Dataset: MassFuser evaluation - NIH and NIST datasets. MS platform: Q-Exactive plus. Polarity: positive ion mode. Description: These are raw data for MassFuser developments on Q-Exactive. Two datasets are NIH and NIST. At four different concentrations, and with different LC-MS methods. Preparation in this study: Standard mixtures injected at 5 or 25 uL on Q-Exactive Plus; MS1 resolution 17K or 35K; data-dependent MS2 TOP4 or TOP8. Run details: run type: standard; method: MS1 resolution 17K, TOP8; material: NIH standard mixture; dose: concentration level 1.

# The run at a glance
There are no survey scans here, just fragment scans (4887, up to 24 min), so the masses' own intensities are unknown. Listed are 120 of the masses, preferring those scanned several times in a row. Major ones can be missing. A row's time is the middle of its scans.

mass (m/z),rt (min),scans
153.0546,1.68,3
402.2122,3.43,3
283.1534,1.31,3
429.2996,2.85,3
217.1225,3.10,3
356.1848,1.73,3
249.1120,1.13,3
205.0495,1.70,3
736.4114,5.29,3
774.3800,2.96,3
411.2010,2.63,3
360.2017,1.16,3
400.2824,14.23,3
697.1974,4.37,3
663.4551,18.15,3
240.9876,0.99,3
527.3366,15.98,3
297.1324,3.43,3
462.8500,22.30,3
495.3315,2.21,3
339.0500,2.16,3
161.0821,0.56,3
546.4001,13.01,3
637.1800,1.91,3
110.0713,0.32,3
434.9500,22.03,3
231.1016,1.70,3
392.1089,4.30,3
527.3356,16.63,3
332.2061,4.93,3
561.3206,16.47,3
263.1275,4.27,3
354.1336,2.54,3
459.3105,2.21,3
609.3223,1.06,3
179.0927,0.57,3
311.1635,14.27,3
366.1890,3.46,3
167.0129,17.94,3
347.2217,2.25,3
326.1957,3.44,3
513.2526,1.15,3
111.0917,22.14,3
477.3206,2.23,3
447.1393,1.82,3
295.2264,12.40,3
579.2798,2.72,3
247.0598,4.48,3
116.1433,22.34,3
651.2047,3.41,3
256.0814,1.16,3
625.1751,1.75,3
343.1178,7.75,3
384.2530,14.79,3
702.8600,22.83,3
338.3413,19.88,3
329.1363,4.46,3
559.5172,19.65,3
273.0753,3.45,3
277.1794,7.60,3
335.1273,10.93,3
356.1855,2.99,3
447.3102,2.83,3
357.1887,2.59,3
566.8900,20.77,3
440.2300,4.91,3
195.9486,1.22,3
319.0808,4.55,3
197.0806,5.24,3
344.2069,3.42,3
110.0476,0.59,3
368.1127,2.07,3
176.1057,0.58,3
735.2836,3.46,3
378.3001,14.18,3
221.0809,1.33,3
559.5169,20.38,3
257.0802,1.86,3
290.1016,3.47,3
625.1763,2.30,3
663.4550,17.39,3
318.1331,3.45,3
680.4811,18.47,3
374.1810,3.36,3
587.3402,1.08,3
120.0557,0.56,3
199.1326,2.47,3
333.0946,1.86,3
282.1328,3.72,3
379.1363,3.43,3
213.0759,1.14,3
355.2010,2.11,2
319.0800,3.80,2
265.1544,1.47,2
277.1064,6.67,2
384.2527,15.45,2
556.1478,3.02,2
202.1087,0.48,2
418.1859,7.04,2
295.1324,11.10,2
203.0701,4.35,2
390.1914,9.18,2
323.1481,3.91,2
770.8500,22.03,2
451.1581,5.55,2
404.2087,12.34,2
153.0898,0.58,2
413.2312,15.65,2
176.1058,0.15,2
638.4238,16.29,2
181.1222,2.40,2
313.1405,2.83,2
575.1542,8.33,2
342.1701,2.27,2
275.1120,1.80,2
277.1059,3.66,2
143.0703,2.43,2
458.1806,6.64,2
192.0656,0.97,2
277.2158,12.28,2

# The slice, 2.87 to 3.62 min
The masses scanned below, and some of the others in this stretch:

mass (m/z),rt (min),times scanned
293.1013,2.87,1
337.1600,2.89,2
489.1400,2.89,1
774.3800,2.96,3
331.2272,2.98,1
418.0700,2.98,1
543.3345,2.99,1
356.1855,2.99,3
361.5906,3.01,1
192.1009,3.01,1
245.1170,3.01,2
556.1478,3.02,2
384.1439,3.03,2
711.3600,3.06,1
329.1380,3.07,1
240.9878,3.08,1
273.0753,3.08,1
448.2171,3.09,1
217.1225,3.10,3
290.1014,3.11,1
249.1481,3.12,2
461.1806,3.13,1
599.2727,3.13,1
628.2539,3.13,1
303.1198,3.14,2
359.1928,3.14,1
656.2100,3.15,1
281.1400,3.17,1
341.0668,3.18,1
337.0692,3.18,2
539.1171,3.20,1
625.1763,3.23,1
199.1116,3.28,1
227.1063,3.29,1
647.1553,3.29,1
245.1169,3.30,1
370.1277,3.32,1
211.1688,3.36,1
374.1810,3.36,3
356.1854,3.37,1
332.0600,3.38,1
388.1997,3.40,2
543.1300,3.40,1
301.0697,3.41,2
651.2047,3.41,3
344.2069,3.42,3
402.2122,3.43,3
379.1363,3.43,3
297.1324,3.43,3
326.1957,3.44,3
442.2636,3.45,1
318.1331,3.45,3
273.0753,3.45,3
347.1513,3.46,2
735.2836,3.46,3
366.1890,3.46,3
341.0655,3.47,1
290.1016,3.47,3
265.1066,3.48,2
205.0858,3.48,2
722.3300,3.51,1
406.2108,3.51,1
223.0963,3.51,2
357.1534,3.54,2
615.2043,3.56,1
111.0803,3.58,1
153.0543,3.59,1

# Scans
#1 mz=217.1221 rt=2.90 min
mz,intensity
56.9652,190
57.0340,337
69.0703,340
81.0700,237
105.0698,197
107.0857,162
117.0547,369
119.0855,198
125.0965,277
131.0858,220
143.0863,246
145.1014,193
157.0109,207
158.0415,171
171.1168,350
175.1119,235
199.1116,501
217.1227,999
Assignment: Ion formula C14H17O2+; adduct and structure open.
Fragment ions: 217.1227 C14H17O2+ precursor | 199.1116 C14H15O+ (loss of H2O) | 175.1119 C12H15O+ (loss of C2H2O) | 171.1168 C13H15+ (loss of CH2O2) | 145.1014 C11H13+ (loss of C3H4O2) | 143.0863 C11H11+ (loss of C3H6O2) | 131.0858 C10H11+ (loss of C4H6O2) | 125.0965 C8H13O+ (loss of C6H4O) | 119.0855 C9H11+ (loss of C5H6O2) | 107.0857 C8H11+ | 105.0698 C8H9+ | 81.0700 C6H9+ | 69.0703 C5H9+ | 57.0340 C3H5O+

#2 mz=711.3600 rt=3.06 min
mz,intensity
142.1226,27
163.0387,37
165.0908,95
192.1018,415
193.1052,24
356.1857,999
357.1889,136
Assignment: Ion formula C42H51N2O8+; adduct and structure open.
Fragment ions: 356.1857 C21H26NO4+ | 192.1018 C11H14NO2+ | 165.0908 C10H13O2+

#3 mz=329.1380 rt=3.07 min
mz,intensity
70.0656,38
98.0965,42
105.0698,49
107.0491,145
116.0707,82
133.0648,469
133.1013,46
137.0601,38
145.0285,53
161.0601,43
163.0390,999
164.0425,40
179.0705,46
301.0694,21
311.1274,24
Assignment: Likely formula C19H20O5 ([M+H]+, ion C19H21O5+). Class: Diarylheptanoids.
Fragment ions: 179.0705 C10H11O3+ | 163.0390 C9H7O3+ | 161.0601 C10H9O2+ | 145.0285 C9H5O2+ | 133.1013 C10H13+ | 133.0648 C9H9O+ | 107.0491 C7H7O+ | 105.0698 C8H9+
Structure candidates for C19H20O5 [M+H]+, most likely first: 49% O=C(C=Cc1ccc(O)c(O)c1)CC(O)CCc1ccc(O)cc1 | 51% other

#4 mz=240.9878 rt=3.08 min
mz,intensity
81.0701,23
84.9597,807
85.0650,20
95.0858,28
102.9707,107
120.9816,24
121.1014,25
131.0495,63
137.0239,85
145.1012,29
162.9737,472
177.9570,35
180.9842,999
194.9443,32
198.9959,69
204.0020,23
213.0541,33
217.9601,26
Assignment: Likely inorganic or metal-containing ion.

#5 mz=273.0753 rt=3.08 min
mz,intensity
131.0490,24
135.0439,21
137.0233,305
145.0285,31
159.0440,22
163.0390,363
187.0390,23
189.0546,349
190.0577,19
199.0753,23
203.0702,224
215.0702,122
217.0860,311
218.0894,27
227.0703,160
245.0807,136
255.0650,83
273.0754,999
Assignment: Ion formula C15H13O5+; adduct and structure open.
Fragment ions: 273.0754 C15H13O5+ precursor | 255.0650 C15H11O4+ (loss of H2O) | 245.0807 C14H13O4+ (loss of CO) | 227.0703 C14H11O3+ (loss of CH2O2) | 217.0860 C13H13O3+ (loss of C2O2) | 215.0702 C13H11O3+ (loss of C2H2O2) | 203.0702 C12H11O3+ (loss of C3H2O2) | 199.0753 C13H11O2+ (loss of C2H2O3) | 189.0546 C11H9O3+ (loss of C4H4O2) | 187.0390 C11H7O3+ (loss of C4H6O2) | 163.0390 C9H7O3+ | 159.0440 C10H7O2+ | 145.0285 C9H5O2+ | 137.0233 C7H5O3+ | 135.0439 C8H7O2+ | 131.0490 C9H7O+

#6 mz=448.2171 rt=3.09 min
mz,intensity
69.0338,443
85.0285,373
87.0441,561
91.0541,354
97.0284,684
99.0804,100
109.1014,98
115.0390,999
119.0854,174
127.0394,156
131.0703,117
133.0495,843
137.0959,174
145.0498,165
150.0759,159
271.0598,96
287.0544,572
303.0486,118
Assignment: Likely formula C20H30O10 ([M+NH4]+, ion C20H34NO10+).
Fragment ions: 150.0759 C5H12NO4+ | 145.0498 C6H9O4+ | 137.0959 C9H13O+ | 133.0495 C5H9O4+ | 131.0703 C6H11O3+ | 127.0394 C6H7O3+ | 119.0854 C9H11+ | 115.0390 C5H7O3+ | 109.1014 C8H13+ | 99.0804 C6H11O+ | 97.0284 C5H5O2+ | 91.0541 C7H7+ | 87.0441 C4H7O2+ | 85.0285 C4H5O2+ | 69.0338 C4H5O+
Structure candidates for C20H30O10 [M+NH4]+, most likely first: 9% CCCC#CC#CCCOC1OC(COC2OCC(O)(CO)C2O)C(O)C(O)C1O (in silico) | 3% OCC1(O)COC(OCC2OC(OCCCc3ccccc3)C(O)C(O)C2O)C1O (in silico) | 88% other

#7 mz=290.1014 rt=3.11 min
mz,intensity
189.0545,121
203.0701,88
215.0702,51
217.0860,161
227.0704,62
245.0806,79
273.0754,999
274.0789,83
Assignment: Likely formula C15H12O5 ([M+NH4]+, ion C15H16NO5+). Class: Coumarins and derivatives.
Fragment ions: 273.0754 C15H13O5+ (loss of NH3) | 245.0806 C14H13O4+ (loss of CH3NO) | 227.0704 C14H11O3+ (loss of CH5NO2) | 217.0860 C13H13O3+ (loss of C2H3NO2) | 215.0702 C13H11O3+ (loss of C2H5NO2) | 203.0701 C12H11O3+ (loss of C3H5NO2) | 189.0545 C11H9O3+
Structure candidates for C15H12O5 [M+NH4]+, most likely first: 39% 7-methoxy-8-(3-methyl-5-oxo-2H-furan-4-yl)chromen-2-one, COc1ccc2ccc(=O)oc2c1C1=C(C)COC1=O | 18% 7-methoxy-8-(4-methyl-5-oxo-2H-furan-3-yl)chromen-2-one, COc1ccc2ccc(=O)oc2c1C1=C(C)C(=O)OC1 | 4% 7-methoxy-6-(4-methyl-5-oxo-2H-furan-2-yl)chromen-2-one, COc1cc2oc(=O)ccc2cc1C1C=C(C)C(=O)O1 | 39% other

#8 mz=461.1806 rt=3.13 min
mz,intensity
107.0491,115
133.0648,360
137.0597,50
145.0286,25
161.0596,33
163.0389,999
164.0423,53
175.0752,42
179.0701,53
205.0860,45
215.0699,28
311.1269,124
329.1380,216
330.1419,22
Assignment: Likely formula C24H28O9 ([M+H]+, ion C24H29O9+). Class: Diarylheptanoids.
Fragment ions: 329.1380 C19H21O5+ | 311.1269 C19H19O4+ | 205.0860 C12H13O3+ | 179.0701 C10H11O3+ | 175.0752 C11H11O2+ | 163.0389 C9H7O3+ | 137.0597 C8H9O2+ | 133.0648 C9H9O+ | 107.0491 C7H7O+
Structure candidates for C24H28O9 [M+H]+, most likely first: 15% O=C(C=Cc1ccc(O)c(O)c1)CC(CCc1ccc(O)cc1)OC1OCC(O)C(O)C1O (in silico) | 85% other

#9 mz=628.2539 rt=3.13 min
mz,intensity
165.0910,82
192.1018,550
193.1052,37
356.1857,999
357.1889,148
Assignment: Candidate ion formulas, none certain: C36H38NO9+, score 0.43; C24H42N3O16+, score 0.13.

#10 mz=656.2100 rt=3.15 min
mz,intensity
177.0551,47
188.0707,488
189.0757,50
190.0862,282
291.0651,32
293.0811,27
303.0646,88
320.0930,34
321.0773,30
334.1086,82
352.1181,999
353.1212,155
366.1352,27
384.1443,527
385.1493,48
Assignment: Candidate ion formulas, none certain: C34H35NNaO11+, score 0.13.

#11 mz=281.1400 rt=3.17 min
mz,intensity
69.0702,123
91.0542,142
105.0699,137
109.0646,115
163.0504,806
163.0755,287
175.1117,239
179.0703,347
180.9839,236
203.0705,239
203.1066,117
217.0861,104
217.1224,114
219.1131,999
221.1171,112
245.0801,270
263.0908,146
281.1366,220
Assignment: Fragments with one fitting formula: 105.0699 C8H9+, 91.0542 C7H7+, 69.0702 C5H9+.

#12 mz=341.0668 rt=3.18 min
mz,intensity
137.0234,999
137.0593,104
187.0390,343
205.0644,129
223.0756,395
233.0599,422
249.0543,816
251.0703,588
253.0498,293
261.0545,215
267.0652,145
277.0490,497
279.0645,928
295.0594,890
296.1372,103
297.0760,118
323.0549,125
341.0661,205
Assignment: Ion formula C18H13O7+; adduct and structure open.
Fragment ions: 341.0661 C18H13O7+ precursor | 323.0549 C18H11O6+ (loss of H2O) | 297.0760 C17H13O5+ (loss of CO2) | 295.0594 C17H11O5+ (loss of CH2O2) | 279.0645 C17H11O4+ (loss of CH2O3) | 277.0490 C17H9O4+ (loss of CH2O2 + H2O) | 267.0652 C16H11O4+ (loss of C2H2O3) | 261.0545 C17H9O3+ (loss of CH4O4) | 253.0498 C15H9O4+ (loss of C3H4O3) | 251.0703 C16H11O3+ (loss of C2H2O4) | 249.0543 C16H9O3+ (loss of C2H4O4) | 233.0599 C16H9O2+ | 223.0756 C15H11O2+ | 205.0644 C15H9O+ | 187.0390 C11H7O3+ | 137.0234 C7H5O3+

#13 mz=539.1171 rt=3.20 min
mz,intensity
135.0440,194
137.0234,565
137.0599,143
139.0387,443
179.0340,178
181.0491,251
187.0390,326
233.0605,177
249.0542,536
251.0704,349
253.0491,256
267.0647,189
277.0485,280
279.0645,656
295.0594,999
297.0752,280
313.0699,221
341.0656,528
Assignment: [M+H]+ of C27H22O12: Lithospermic acid, O=C(C=Cc1ccc(O)c2c1C(C(=O)O)C(c1ccc(O)c(O)c1)O2)OC(Cc1ccc(O)c(O)c1)C(=O)O, or an isomer much like it.
Fragment ions: 341.0656 C18H13O7+ | 313.0699 C17H13O6+ | 297.0752 C17H13O5+ | 295.0594 C17H11O5+ | 279.0645 C17H11O4+ | 277.0485 C17H9O4+ | 267.0647 C16H11O4+ | 253.0491 C15H9O4+ | 251.0704 C16H11O3+ | 249.0542 C16H9O3+ | 233.0605 C16H9O2+ | 187.0390 C11H7O3+ | 181.0491 C9H9O4+ | 179.0340 C9H7O4+ | 139.0387 C7H7O3+ | 137.0599 C8H9O2+ | 137.0234 C7H5O3+ | 135.0440 C8H7O2+
Structure candidates for C27H22O12 [M+H]+, most likely first: 19% Lithospermic acid, O=C(C=Cc1ccc(O)c2c1C(C(=O)O)C(c1ccc(O)c(O)c1)O2)OC(Cc1ccc(O)c(O)c1)C(=O)O | 11% O=C(O)C=Cc1ccc(O)c2c1C(C(=O)OC(Cc1ccc(O)c(O)c1)C(=O)O)C(c1ccc(O)c(O)c1)O2 | 3% O=C(O)C=Cc1ccc(O)c(O)c1C(=Cc1ccc(O)c(O)c1)C(=O)OC(Cc1ccc(O)c(O)c1)C(=O)O | 67% other

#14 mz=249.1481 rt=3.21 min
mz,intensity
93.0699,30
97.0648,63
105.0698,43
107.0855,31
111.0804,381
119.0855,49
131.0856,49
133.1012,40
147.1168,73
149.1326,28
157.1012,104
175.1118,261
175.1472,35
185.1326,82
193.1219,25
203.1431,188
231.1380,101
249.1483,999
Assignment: Likely formula C15H20O3 ([M+H]+, ion C15H21O3+). Class: Prenol lipids.
Fragment ions: 249.1483 C15H21O3+ precursor | 231.1380 C15H19O2+ (loss of H2O) | 203.1431 C14H19O+ (loss of CH2O2) | 193.1219 C12H17O2+ (loss of C3H4O) | 185.1326 C14H17+ (loss of CH2O2 + H2O) | 175.1472 C13H19+ (loss of C2H2O3) | 175.1118 C12H15O+ (loss of C3H6O2) | 157.1012 C12H13+ (loss of C3H8O3) | 149.1326 C11H17+ | 147.1168 C11H15+ | 133.1012 C10H13+ | 131.0856 C10H11+ | 119.0855 C9H11+ | 111.0804 C7H11O+ | 107.0855 C8H11+ | 105.0698 C8H9+ | 97.0648 C6H9O+ | 93.0699 C7H9+
Structure candidates for C15H20O3 [M+H]+, most likely first: 7% 3-Oxoalloalantolactone, CC1=C2CC3C(CC2(C)CCC1=O)OC(=O)C3C | 3% CC1CC2OC(=O)C(C)C2CC2(C)CC(=O)C=C12 | 90% other

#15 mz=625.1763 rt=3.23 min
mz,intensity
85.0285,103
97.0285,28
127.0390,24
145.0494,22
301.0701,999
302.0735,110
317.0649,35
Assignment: Ion formula C28H33O16+; adduct and structure open.
Fragment ions: 301.0701 C16H13O6+ | 85.0285 C4H5O2+

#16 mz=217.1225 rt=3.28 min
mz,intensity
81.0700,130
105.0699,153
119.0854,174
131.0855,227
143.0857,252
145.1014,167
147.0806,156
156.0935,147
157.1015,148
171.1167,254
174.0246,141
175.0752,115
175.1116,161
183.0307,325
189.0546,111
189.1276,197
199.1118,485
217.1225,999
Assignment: Ion formula C14H17O2+; adduct and structure open.
Fragment ions: 217.1225 C14H17O2+ precursor | 199.1118 C14H15O+ (loss of H2O) | 189.1276 C13H17O+ (loss of CO) | 175.1116 C12H15O+ (loss of C2H2O) | 175.0752 C11H11O2+ (loss of C3H6) | 171.1167 C13H15+ (loss of CH2O2) | 157.1015 C12H13+ (loss of C2H4O2) | 156.0935 C12H12+• | 147.0806 C10H11O+ (loss of C4H6O) | 145.1014 C11H13+ (loss of C3H4O2) | 143.0857 C11H11+ (loss of C3H6O2) | 131.0855 C10H11+ (loss of C4H6O2) | 119.0854 C9H11+ (loss of C5H6O2) | 105.0699 C8H9+ | 81.0700 C6H9+

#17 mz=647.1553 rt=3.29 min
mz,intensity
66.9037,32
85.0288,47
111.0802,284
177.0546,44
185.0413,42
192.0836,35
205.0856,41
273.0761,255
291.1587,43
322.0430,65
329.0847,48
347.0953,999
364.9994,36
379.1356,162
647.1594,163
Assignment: [M+Na]+ of C28H32O16: COc1cc(O)c2c(=O)c(OC3OC(CO)C(O)C(O)C3OC3OC(CO)C(O)C(O)C3O)c(-c3ccc(O)cc3)oc2c1, or an isomer much like it. Class: Flavonoids.
Fragment ions: 647.1594 C28H32NaO16+ precursor | 379.1356 C17H24NaO8+ | 329.0847 C12H18NaO9+ | 291.1587 C17H23O4+ | 273.0761 C15H13O5+ | 205.0856 C12H13O3+ | 185.0413 C6H10NaO5+ | 177.0546 C10H9O3+ | 111.0802 C7H11O+ | 85.0288 C4H5O2+
Structure candidates for C28H32O16 [M+Na]+, most likely first: 10% COc1cc(O)c2c(=O)c(OC3OC(CO)C(O)C(O)C3OC3OC(CO)C(O)C(O)C3O)c(-c3ccc(O)cc3)oc2c1 | 90% other

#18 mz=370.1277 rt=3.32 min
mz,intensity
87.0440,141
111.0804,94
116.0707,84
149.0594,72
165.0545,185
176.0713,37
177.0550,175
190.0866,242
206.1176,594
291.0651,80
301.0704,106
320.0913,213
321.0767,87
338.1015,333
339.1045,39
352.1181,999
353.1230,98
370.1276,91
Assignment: Ion formula probably C20H20NO6+.
Fragment ions: 370.1276 C20H20NO6+ precursor | 352.1181 C20H18NO5+ (loss of H2O) | 338.1015 C19H16NO5+ (loss of CH4O) | 321.0767 C19H13O5+ | 320.0913 C19H14NO4+ | 301.0704 C16H13O6+ (loss of C4H7N) | 291.0651 C18H11O4+ | 206.1176 C12H16NO2+ | 190.0866 C11H12NO2+ | 177.0550 C10H9O3+ | 165.0545 C9H9O3+ | 149.0594 C9H9O2+ | 116.0707 C5H10NO2+ | 111.0804 C7H11O+ | 87.0440 C4H7O2+

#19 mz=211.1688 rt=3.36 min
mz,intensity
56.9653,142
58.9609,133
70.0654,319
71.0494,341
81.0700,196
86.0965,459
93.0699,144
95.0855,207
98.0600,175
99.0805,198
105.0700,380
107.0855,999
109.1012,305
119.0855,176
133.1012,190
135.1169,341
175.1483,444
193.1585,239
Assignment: Losses from the precursor: H2O to 193.1585, 2 H2O to 175.1483. Fragments with one fitting formula: 135.1169 C10H15+, 109.1012 C8H13+, 107.0855 C8H11+, 99.0805 C6H11O+, 95.0855 C7H11+, 93.0699 C7H9+, 81.0700 C6H9+, 71.0494 C4H7O+.

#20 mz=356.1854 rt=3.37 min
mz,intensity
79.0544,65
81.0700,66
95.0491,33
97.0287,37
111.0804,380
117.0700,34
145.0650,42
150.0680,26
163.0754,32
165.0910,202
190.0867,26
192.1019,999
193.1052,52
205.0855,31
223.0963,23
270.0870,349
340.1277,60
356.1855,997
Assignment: Ion formula C21H26NO4+; adduct and structure open. This scan alone may not settle the call.
Fragment ions: 356.1855 C21H26NO4+ precursor | 192.1019 C11H14NO2+ | 165.0910 C10H13O2+ | 145.0650 C10H9O+ | 111.0804 C7H11O+ | 81.0700 C6H9+ | 79.0544 C6H7+

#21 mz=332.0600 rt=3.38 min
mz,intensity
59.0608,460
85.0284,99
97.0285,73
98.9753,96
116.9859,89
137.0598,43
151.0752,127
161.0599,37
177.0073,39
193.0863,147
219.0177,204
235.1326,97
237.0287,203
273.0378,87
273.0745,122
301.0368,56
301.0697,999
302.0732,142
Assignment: Fragments with one fitting formula: 97.0285 C5H5O2+, 85.0284 C4H5O2+, 59.0608 C2H7N2+.

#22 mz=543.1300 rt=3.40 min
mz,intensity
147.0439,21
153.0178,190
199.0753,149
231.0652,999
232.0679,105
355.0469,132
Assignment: Level 2: C30H22O10 | [M+H]+ | O=C1Oc2cc(O)cc(O)c2C(c2ccc(O)cc2)C1C1C(=O)Oc2cc(O)cc(O)c2C1c1ccc(O)cc1. Belongs to Neoflavonoids.
Fragment ions: 355.0469 C18H11O8+ | 231.0652 C13H11O4+ | 199.0753 C13H11O2+ | 153.0178 C7H5O4+

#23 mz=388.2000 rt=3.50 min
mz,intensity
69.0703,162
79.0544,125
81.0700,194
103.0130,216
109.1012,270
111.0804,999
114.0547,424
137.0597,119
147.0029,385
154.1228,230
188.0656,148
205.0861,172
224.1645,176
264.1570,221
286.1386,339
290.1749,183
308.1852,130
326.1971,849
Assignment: Fragments with one fitting formula: 154.1228 C9H16NO+, 114.0547 C5H8NO2+, 109.1012 C8H13+, 81.0700 C6H9+, 79.0544 C6H7+, 69.0703 C5H9+.

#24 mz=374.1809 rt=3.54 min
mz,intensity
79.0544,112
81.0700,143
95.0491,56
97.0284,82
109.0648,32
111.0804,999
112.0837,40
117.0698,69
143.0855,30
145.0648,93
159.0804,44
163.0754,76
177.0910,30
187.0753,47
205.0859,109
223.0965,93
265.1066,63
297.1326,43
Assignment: Level 2: [(E)-3-acetyloxy-7-hydroxy-6-methoxy-7-(6-oxo-2,3-dihydropyran-2-yl)hept-4-en-2-yl] acetate | C17H24O8 | [M+NH4]+ | COC(C=CC(OC(C)=O)C(C)OC(C)=O)C(O)C1CC=CC(=O)O1. (Organic acids and derivatives / Carboxylic acids and derivatives).
Fragment ions: 297.1326 C15H21O6+ (loss of C2H7NO2) | 265.1066 C14H17O5+ | 223.0965 C12H15O4+ | 205.0859 C12H13O3+ | 187.0753 C12H11O2+ | 177.0910 C11H13O2+ | 163.0754 C10H11O2+ | 159.0804 C11H11O+ | 145.0648 C10H9O+ | 143.0855 C11H11+ | 117.0698 C9H9+ | 111.0804 C7H11O+ | 109.0648 C7H9O+ | 97.0284 C5H5O2+ from *C1CC=CC(=O)O1 | 95.0491 C6H7O+ | 81.0700 C6H9+ | 79.0544 C6H7+

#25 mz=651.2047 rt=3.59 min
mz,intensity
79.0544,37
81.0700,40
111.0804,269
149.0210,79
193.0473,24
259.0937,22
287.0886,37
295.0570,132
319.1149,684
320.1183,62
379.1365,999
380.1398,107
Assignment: Candidate ion formulas, none certain: C32H36NaO13+, score 0.24.

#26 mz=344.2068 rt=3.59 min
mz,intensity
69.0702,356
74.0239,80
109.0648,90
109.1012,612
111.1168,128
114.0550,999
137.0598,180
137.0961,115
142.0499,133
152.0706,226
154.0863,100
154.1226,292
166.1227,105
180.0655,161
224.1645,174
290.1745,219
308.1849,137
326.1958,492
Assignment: Putatively 3-hydroxy-6-[[(E)-3-hydroxy-2,4-dimethylhept-4-enoyl]amino]-2,4-dimethyl-5-oxohexanoic acid (C17H29NO6, [M+H]+): CCC=C(C)C(O)C(C)C(=O)NCC(=O)C(C)C(O)C(C)C(=O)O. (Hydroxy acids and derivatives).
Fragment ions: 326.1958 C17H28NO5+ (loss of H2O) | 308.1849 C17H26NO4+ (loss of 2 H2O) | 290.1745 C17H24NO3+ (loss of 3 H2O) | 224.1645 C13H22NO2+ | 180.0655 C9H10NO3+ | 166.1227 C10H16NO+ | 154.1226 C9H16NO+ | 154.0863 C8H12NO2+ | 152.0706 C8H10NO2+ | 142.0499 C6H8NO3+ | 137.0961 C9H13O+ | 137.0598 C8H9O2+ | 114.0550 C5H8NO2+ | 111.1168 C8H15+ | 109.1012 C8H13+ | 109.0648 C7H9O+ | 74.0239 C2H4NO2+ | 69.0702 C5H9+ from *C(C)=CCC

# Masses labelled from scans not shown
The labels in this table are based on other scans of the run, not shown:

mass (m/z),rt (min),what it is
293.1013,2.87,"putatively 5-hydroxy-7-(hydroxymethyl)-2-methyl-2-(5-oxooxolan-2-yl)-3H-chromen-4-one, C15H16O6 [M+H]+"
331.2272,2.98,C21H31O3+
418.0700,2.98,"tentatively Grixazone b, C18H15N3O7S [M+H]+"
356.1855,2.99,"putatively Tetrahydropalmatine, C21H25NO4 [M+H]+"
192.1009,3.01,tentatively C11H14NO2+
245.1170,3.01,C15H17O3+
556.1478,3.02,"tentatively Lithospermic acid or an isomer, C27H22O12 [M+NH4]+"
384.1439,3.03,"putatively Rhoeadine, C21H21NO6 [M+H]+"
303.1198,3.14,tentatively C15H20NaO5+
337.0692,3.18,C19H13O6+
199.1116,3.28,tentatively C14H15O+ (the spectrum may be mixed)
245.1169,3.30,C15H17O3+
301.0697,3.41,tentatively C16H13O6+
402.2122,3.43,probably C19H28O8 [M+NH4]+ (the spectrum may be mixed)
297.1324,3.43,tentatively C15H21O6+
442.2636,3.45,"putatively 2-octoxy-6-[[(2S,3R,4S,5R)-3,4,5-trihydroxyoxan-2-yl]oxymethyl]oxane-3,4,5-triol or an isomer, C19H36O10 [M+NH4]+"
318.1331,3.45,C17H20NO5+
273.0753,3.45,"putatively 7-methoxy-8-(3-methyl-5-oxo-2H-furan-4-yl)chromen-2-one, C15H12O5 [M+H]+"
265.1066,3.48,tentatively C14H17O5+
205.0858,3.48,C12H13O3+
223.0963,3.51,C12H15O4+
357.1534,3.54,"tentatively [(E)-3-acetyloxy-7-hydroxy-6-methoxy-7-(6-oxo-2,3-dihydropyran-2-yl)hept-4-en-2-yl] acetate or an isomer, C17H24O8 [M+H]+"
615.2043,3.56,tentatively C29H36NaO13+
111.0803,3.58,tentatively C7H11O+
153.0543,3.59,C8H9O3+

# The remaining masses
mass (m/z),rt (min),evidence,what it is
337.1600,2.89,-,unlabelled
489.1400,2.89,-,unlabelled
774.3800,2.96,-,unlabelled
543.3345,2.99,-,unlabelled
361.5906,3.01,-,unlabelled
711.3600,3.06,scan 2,C42H51N2O8+
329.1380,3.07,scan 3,probably C19H20O5 [M+H]+
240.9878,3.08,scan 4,probably an inorganic or metal-containing ion
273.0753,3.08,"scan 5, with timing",probably [M+H]+ of the molecule that gives 290.1014 (C15H12O5)
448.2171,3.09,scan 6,probably C20H30O10 [M+NH4]+
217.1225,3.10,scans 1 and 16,C14H17O2+
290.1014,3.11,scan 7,probably C15H12O5 [M+NH4]+
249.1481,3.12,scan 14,probably C15H20O3 [M+H]+
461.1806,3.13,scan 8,probably C24H28O9 [M+H]+
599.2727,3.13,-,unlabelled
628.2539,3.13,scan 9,unlabelled
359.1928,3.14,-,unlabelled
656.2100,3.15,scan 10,unlabelled
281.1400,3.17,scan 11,unlabelled
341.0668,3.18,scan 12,C18H13O7+
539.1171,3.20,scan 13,"Lithospermic acid or an isomer, C27H22O12 [M+H]+"
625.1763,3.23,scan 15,C28H33O16+
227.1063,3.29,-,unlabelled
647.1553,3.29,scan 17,"COc1cc(O)c2c(=O)c(OC3OC(CO)C(O)C(O)C3OC3OC(CO)C(O)C(O)C3O)c(-c3ccc(O)cc3)oc2c1 or an isomer, C28H32O16 [M+Na]+"
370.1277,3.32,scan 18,tentatively C20H20NO6+
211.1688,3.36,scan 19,unlabelled
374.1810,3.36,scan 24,"putatively [(E)-3-acetyloxy-7-hydroxy-6-methoxy-7-(6-oxo-2,3-dihydropyran-2-yl)hept-4-en-2-yl] acetate, C17H24O8 [M+NH4]+"
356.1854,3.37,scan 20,probably C21H26NO4+
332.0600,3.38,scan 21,unlabelled
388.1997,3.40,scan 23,unlabelled
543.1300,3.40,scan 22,"putatively O=C1Oc2cc(O)cc(O)c2C(c2ccc(O)cc2)C1C1C(=O)Oc2cc(O)cc(O)c2C1c1ccc(O)cc1, C30H22O10 [M+H]+"
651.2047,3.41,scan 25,unlabelled
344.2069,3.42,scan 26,"putatively 3-hydroxy-6-[[(E)-3-hydroxy-2,4-dimethylhept-4-enoyl]amino]-2,4-dimethyl-5-oxohexanoic acid, C17H29NO6 [M+H]+"
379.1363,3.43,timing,probably [M+Na]+ of the molecule that gives 374.1810 (C17H24O8)
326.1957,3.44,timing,probably [M+H-H2O]+ of the molecule that gives 344.2069 (C17H29NO6)
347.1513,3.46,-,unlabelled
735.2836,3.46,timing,probably [2M+Na]+ of the molecule that gives 357.1534 (C17H24O8)
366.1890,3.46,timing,probably [M+Na]+ of the molecule that gives 344.2069 (C17H29NO6)
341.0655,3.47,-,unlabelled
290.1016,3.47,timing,probably [M+NH4]+ of the molecule that gives 273.0753 (C15H12O5)
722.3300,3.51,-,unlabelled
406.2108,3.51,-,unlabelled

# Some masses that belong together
- At 3.11 min, 2 masses probably come from one molecule, C15H12O5: 290.1014 [M+NH4]+ and 273.0753 [M+H]+.
- At 3.36 min, 2 masses probably come from one molecule, putatively [(E)-3-acetyloxy-7-hydroxy-6-methoxy-7-(6-oxo-2,3-dihydropyran-2-yl)hept-4-en-2-yl] acetate (C17H24O8): 374.1810 [M+NH4]+ and 379.1363 [M+Na]+.
- At 3.42 min, 3 masses probably come from one molecule, putatively 3-hydroxy-6-[[(E)-3-hydroxy-2,4-dimethylhept-4-enoyl]amino]-2,4-dimethyl-5-oxohexanoic acid (C17H29NO6): 344.2069 [M+H]+, 366.1890 [M+Na]+ and 326.1957 [M+H-H2O]+.
- At 3.45 min, 2 masses probably come from one molecule, putatively 7-methoxy-8-(3-methyl-5-oxo-2H-furan-4-yl)chromen-2-one (C15H12O5): 273.0753 [M+H]+ and 290.1016 [M+NH4]+.
- At 3.54 min, 2 masses probably come from one molecule, tentatively [(E)-3-acetyloxy-7-hydroxy-6-methoxy-7-(6-oxo-2,3-dihydropyran-2-yl)hept-4-en-2-yl] acetate or an isomer (C17H24O8): 357.1534 [M+H]+ and 735.2836 [2M+Na]+.